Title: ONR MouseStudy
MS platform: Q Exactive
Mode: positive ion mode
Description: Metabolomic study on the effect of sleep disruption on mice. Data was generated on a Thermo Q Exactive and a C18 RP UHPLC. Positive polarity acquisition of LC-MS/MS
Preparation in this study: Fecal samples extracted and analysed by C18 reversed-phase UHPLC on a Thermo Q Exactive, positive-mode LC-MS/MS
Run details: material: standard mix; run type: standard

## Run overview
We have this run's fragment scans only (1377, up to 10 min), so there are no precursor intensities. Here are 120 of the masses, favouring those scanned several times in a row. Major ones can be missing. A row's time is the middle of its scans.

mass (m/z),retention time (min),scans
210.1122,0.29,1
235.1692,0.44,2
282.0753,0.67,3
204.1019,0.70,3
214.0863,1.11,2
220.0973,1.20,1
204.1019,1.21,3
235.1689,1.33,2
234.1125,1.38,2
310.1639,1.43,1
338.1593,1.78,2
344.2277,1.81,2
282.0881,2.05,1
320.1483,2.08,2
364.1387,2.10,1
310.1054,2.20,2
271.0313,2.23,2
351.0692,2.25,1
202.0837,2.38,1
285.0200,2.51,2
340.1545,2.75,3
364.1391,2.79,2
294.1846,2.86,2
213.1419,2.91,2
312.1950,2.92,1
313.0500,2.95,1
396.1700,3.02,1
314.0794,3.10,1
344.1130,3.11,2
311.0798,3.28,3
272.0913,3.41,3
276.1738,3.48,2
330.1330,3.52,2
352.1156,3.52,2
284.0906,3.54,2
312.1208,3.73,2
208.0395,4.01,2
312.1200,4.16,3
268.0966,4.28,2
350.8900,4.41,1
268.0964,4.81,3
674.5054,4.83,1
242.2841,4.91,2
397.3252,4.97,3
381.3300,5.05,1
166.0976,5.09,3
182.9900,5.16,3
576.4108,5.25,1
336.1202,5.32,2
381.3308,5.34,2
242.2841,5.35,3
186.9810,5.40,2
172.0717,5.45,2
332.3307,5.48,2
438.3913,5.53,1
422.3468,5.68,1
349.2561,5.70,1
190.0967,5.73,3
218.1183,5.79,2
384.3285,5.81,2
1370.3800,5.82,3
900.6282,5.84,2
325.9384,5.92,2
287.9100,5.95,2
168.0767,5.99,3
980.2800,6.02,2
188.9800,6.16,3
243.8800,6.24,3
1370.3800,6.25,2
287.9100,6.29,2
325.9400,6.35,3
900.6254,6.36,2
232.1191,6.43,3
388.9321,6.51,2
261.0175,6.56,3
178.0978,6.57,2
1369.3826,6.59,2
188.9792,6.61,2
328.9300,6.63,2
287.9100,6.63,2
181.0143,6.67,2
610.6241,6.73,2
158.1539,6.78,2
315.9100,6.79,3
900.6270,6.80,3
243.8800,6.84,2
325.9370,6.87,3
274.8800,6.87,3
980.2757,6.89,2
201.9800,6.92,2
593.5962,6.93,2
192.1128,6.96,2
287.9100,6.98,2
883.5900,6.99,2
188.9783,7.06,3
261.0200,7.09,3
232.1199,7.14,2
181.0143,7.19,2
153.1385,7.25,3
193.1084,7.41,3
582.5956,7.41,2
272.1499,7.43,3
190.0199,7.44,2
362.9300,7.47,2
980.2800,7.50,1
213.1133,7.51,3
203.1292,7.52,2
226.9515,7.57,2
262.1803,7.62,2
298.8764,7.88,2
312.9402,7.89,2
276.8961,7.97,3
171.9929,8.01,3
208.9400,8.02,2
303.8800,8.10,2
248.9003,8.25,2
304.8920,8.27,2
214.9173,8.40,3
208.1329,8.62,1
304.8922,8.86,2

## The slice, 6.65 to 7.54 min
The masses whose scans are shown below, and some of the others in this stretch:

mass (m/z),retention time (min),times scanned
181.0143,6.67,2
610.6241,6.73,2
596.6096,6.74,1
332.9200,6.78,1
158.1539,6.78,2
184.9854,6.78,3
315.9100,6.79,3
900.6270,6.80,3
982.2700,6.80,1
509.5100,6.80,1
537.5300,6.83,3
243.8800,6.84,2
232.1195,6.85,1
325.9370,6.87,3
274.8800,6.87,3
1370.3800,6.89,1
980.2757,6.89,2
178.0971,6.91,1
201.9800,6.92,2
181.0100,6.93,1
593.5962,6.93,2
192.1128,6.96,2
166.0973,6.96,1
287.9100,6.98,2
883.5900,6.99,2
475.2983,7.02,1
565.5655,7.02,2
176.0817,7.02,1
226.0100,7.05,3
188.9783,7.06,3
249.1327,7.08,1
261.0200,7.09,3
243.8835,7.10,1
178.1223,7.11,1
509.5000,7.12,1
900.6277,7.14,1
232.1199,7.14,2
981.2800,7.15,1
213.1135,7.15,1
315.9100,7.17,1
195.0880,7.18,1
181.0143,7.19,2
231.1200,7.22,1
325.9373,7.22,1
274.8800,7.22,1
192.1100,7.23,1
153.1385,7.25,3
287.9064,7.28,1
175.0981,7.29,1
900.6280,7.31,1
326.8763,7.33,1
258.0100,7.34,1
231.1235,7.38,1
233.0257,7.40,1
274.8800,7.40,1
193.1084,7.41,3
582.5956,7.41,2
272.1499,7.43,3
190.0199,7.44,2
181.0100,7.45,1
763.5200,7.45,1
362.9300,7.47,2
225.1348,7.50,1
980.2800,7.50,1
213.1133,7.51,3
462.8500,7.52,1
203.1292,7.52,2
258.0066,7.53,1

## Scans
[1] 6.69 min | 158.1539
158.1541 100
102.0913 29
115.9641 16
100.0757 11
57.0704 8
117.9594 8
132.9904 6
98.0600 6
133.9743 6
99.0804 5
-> C9H20NO+; most likely C9H19NO as [M+H]+. No structure assigned.

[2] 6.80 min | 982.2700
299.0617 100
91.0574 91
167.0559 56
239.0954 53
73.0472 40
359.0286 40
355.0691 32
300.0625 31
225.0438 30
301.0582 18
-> Reads as siloxane background ion. (p = 0.95)

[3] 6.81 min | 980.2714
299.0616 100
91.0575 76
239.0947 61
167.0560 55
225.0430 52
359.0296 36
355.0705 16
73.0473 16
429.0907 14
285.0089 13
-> Reads as siloxane background ion. (p = 0.95)

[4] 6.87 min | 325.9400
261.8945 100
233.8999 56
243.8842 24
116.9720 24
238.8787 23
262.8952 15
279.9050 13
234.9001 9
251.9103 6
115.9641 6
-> Reads as inorganic or metal-containing ion. (p = 0.80)

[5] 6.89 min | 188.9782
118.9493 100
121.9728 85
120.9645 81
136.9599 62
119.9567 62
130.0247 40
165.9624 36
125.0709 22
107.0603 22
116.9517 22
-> Reads as inorganic or metal-containing ion. (p = 0.80)

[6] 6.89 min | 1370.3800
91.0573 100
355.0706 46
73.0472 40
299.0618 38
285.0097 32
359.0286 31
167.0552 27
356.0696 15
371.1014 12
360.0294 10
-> Reads as siloxane background ion. (p = 0.95)

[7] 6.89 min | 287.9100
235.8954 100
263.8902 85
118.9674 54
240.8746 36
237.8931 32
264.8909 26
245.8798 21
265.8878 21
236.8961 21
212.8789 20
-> Reads as inorganic or metal-containing ion. (p = 0.80)

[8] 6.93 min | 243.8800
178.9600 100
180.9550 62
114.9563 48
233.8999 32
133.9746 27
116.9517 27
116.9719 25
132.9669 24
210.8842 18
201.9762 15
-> Reads as inorganic or metal-containing ion. (p = 0.80)

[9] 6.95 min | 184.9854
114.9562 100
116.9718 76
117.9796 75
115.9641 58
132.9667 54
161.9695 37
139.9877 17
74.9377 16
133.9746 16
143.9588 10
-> Reads as inorganic or metal-containing ion. (p = 0.80)

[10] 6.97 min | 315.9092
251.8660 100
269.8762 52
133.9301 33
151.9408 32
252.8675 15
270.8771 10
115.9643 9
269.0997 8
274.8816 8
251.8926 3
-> Reads as inorganic or metal-containing ion. (p = 0.80)

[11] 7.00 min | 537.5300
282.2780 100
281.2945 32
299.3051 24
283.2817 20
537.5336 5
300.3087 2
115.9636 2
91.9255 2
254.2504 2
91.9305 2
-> Tentatively N-[2-(hexadecanoylamino)ethyl]hexadecanamide, CCCCCCCCCCCCCCCC(=O)NCCNC(=O)CCCCCCCCCCCCCCC or a related isomer (C34H68N2O2, [M+H]+). (p = 0.68).
Fragment ions: 537.5336: C34H69N2O2+ (precursor); 299.3051: C18H39N2O+; 282.2780: C18H36NO+; 281.2945: C18H37N2+

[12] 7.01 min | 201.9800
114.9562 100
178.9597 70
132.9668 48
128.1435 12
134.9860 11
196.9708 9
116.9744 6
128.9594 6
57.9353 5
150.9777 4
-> Reads as inorganic or metal-containing ion. (p = 0.80)

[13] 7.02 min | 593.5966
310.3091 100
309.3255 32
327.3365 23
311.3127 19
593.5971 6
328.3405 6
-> Likely CCCCCCCCCCCCCCCCCC(=O)NCCNC(=O)CCCCCCCCCCCCCCCCC or a close isomer (C38H76N2O2, [M+H]+). (p = 0.75).
Fragment ions: 593.5971: C38H77N2O2+ (precursor); 327.3365: C20H43N2O+; 310.3091: C20H40NO+; 309.3255: C20H41N2+

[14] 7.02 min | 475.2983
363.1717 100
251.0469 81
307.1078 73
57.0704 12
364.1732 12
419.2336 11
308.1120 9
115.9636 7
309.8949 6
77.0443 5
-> C28H44O4P+; most likely C28H43O4P as [M+H]+. No structure assigned. (p = 0.89). Likely class: Organic phosphoric acids and derivatives.
Fragment ions: 419.2336: C24H36O4P+ loss of C4H8; 363.1717: C20H28O4P+ loss of C8H16; 307.1078: C16H20O4P+ loss of C12H24; 251.0469: C12H12O4P+; 57.0704: C4H9+

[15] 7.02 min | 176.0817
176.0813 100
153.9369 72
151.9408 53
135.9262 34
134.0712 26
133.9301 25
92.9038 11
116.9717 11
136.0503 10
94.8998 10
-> Ion formula probably C9H10N3O+. Much of the strong signal is not assigned to this ion.

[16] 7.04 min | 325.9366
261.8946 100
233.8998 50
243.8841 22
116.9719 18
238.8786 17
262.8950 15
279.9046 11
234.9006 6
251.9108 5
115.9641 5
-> Reads as inorganic or metal-containing ion. (p = 0.80)

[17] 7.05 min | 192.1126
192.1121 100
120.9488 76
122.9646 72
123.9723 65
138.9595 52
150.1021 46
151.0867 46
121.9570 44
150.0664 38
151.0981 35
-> Ion formula probably C10H14N3O+. The call may need more than this one scan.

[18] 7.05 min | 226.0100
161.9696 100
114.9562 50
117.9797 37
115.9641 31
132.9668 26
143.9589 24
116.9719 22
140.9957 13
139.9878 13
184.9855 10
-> Reads as inorganic or metal-containing ion. (p = 0.80)

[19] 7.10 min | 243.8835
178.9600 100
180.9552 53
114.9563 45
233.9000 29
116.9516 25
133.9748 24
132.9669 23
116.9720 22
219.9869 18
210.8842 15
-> Reads as inorganic or metal-containing ion. (p = 0.80)

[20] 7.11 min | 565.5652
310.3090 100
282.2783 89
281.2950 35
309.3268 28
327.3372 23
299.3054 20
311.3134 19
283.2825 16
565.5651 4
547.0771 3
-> Likely N-[2-(hexadecanoylamino)ethyl]octadecanamide, CCCCCCCCCCCCCCCCCC(=O)NCCNC(=O)CCCCCCCCCCCCCCC or a close isomer (C36H72N2O2, [M+H]+). (p = 0.73).
Fragment ions: 565.5651: C36H73N2O2+ (precursor); 327.3372: C20H43N2O+; 310.3090: C20H40NO+; 309.3268: C20H41N2+; 299.3054: C18H39N2O+; 282.2783: C18H36NO+; 281.2950: C18H37N2+

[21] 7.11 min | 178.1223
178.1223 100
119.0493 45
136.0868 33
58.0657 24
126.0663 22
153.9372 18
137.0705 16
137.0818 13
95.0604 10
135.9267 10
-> Ion formula probably C11H16NO+.

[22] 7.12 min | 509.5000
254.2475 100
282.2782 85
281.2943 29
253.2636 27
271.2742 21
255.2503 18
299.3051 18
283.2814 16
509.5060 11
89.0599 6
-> Likely N-[2-(tetradecanoylamino)ethyl]hexadecanamide, CCCCCCCCCCCCCCCC(=O)NCCNC(=O)CCCCCCCCCCCCC or a close isomer (C32H64N2O2, [M+H]+). (p = 0.78).
Fragment ions: 509.5060: C32H65N2O2+ (precursor); 299.3051: C18H39N2O+; 282.2782: C18H36NO+; 281.2943: C18H37N2+; 271.2742: C16H35N2O+; 254.2475: C16H32NO+; 253.2636: C16H33N2+

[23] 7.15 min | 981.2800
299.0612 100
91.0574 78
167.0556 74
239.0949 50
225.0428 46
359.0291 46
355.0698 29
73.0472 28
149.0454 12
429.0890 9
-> Reads as siloxane background ion. (p = 0.95)

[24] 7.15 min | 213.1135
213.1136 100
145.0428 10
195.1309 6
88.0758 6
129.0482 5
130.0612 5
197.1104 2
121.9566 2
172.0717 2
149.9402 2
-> Formula: undetermined. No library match.

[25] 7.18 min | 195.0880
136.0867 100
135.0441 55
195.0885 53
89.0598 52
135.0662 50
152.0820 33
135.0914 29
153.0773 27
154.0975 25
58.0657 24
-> C8H11N4O2+; most likely C8H10N4O2 as [M+H]+. No structure assigned. (p = 0.87).
Fragment ions: 195.0885: C8H11N4O2+ (precursor); 153.0773: C6H9N4O+ loss of C2H2O; 152.0820: C7H10N3O+ loss of HNCO; 136.0867: C7H10N3+ loss of CHNO2; 135.0662: C6H7N4+ loss of C2H4O2; 58.0657: C3H8N+ loss of C5H3N3O2
Structure candidates for C8H10N4O2 [M+H]+, most likely first: CC(=O)Nc1cc(NC(C)=O)ncn1, p=10%; none of these, p=90%

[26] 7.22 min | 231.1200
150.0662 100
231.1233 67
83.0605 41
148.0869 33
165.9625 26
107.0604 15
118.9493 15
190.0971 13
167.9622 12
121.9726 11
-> Small ions: 107.0604 C6H7N2+, 83.0605 C4H7N2+. Formula: undetermined. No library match.

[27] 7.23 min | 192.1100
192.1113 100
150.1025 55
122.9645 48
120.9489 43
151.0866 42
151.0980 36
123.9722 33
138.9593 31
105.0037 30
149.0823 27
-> Formula: undetermined. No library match.

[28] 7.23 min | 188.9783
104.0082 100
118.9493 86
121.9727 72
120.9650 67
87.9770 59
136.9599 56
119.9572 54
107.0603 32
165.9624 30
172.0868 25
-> Reads as inorganic or metal-containing ion. This scan alone may not settle the call. (p = 0.78)

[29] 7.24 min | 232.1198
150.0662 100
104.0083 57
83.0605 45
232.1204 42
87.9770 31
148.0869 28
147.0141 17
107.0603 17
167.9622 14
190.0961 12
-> C11H14N5O+; most likely C11H13N5O as [M+H]+. No structure assigned. This scan alone may not settle the call. (p = 0.78).
Fragment ions: 232.1204: C11H14N5O+ (precursor); 150.0662: C7H8N3O+ loss of C4H6N2; 148.0869: C8H10N3+ loss of C3H4N2O; 107.0603: C6H7N2+ loss of C5H7N3O; 83.0605: C4H7N2+ loss of C7H7N3O

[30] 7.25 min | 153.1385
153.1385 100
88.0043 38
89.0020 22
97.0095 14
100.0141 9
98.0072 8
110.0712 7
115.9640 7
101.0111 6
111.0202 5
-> Ion formula probably C9H17N2+. The call may need more than this one scan.

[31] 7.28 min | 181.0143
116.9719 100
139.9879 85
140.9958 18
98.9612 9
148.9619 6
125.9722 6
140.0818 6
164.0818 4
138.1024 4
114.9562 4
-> Reads as inorganic or metal-containing ion. (p = 0.80)

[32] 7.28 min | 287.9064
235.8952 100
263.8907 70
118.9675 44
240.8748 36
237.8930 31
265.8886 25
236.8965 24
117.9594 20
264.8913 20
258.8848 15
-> Reads as inorganic or metal-containing ion. (p = 0.80)

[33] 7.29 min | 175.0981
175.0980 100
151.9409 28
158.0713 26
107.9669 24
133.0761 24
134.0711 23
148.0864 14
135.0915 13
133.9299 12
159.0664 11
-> Ion formula probably C9H11N4+. (p = 0.58).
Fragment ions: 175.0980: C9H11N4+ (precursor); 159.0664: C8H7N4+ loss of CH4; 158.0713: C9H8N3+ loss of NH3; 148.0864: C8H10N3+ loss of HCN; 135.0915: C8H11N2+ loss of CN2; 134.0711: C7H8N3+ loss of C2H3N; 133.0761: C8H9N2+ loss of CH2N2

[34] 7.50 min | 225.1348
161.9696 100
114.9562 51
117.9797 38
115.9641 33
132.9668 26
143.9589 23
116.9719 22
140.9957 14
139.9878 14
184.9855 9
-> Ion formula probably C10H17N4O2+. Another ion of the same compound would help confirm this. Much of the strong signal is not assigned to this ion.

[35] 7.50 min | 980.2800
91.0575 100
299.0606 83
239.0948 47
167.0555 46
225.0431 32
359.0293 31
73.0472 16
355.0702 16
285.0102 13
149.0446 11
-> Reads as siloxane background ion. (p = 0.95)

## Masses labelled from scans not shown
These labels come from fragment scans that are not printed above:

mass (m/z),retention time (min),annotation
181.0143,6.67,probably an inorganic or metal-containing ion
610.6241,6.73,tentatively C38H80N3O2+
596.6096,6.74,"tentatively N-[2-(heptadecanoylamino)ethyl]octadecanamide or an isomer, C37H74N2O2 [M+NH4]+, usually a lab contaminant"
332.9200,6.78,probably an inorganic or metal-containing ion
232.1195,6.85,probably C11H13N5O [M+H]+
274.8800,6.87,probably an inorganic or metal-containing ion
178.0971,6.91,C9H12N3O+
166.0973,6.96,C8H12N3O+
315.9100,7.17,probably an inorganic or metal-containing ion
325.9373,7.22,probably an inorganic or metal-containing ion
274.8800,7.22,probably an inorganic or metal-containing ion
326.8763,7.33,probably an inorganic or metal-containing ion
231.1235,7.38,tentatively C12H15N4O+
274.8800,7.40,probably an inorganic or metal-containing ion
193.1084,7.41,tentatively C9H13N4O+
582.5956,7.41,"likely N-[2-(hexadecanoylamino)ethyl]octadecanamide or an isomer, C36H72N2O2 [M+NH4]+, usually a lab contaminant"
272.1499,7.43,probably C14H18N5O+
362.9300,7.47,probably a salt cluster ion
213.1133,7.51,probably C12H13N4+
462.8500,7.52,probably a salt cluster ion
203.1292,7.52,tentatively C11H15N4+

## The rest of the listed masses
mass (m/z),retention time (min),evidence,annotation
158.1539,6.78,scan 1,probably C9H19NO [M+H]+
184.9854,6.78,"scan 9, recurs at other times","probably an inorganic or metal-containing ion (perhaps background, or a peak's tail)"
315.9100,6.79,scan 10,probably an inorganic or metal-containing ion
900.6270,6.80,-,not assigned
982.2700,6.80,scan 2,probably a siloxane background ion
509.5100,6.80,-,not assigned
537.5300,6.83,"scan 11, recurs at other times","tentatively N-[2-(hexadecanoylamino)ethyl]hexadecanamide or an isomer, C34H68N2O2 [M+H]+, usually a lab contaminant (perhaps background, or a peak's tail)"
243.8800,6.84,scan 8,probably an inorganic or metal-containing ion
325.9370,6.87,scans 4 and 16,probably an inorganic or metal-containing ion
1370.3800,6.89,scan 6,probably a siloxane background ion
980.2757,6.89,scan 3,probably a siloxane background ion
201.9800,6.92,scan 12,probably an inorganic or metal-containing ion
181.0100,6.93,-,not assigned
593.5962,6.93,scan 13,"likely CCCCCCCCCCCCCCCCCC(=O)NCCNC(=O)CCCCCCCCCCCCCCCCC or an isomer, C38H76N2O2 [M+H]+, usually a lab contaminant"
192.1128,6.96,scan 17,tentatively C10H14N3O+
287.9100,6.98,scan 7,probably an inorganic or metal-containing ion
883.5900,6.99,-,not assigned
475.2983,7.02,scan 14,probably C28H43O4P [M+H]+
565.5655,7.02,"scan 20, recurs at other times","likely N-[2-(hexadecanoylamino)ethyl]octadecanamide or an isomer, C36H72N2O2 [M+H]+, usually a lab contaminant (perhaps background, or a peak's tail)"
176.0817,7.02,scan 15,tentatively C9H10N3O+ (the spectrum may be mixed)
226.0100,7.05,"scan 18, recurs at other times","probably an inorganic or metal-containing ion (perhaps background, or a peak's tail)"
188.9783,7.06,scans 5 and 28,probably an inorganic or metal-containing ion
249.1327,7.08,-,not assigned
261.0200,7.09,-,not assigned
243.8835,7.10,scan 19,probably an inorganic or metal-containing ion
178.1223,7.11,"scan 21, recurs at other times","tentatively C11H16NO+ (perhaps background, or a peak's tail)"
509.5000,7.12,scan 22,"likely N-[2-(tetradecanoylamino)ethyl]hexadecanamide or an isomer, C32H64N2O2 [M+H]+, usually a lab contaminant"
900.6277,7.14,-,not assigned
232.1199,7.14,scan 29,probably C11H13N5O [M+H]+
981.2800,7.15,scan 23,probably a siloxane background ion
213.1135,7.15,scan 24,not assigned
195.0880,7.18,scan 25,probably C8H10N4O2 [M+H]+
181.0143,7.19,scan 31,probably an inorganic or metal-containing ion
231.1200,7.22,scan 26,not assigned
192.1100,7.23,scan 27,not assigned
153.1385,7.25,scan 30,tentatively C9H17N2+
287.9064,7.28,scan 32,probably an inorganic or metal-containing ion
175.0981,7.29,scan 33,tentatively C9H11N4+
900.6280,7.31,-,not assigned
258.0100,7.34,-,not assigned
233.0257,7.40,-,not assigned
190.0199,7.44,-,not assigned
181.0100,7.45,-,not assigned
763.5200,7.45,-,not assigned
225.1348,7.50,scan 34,tentatively C10H17N4O2+ (the spectrum may be mixed)
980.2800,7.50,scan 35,probably a siloxane background ion
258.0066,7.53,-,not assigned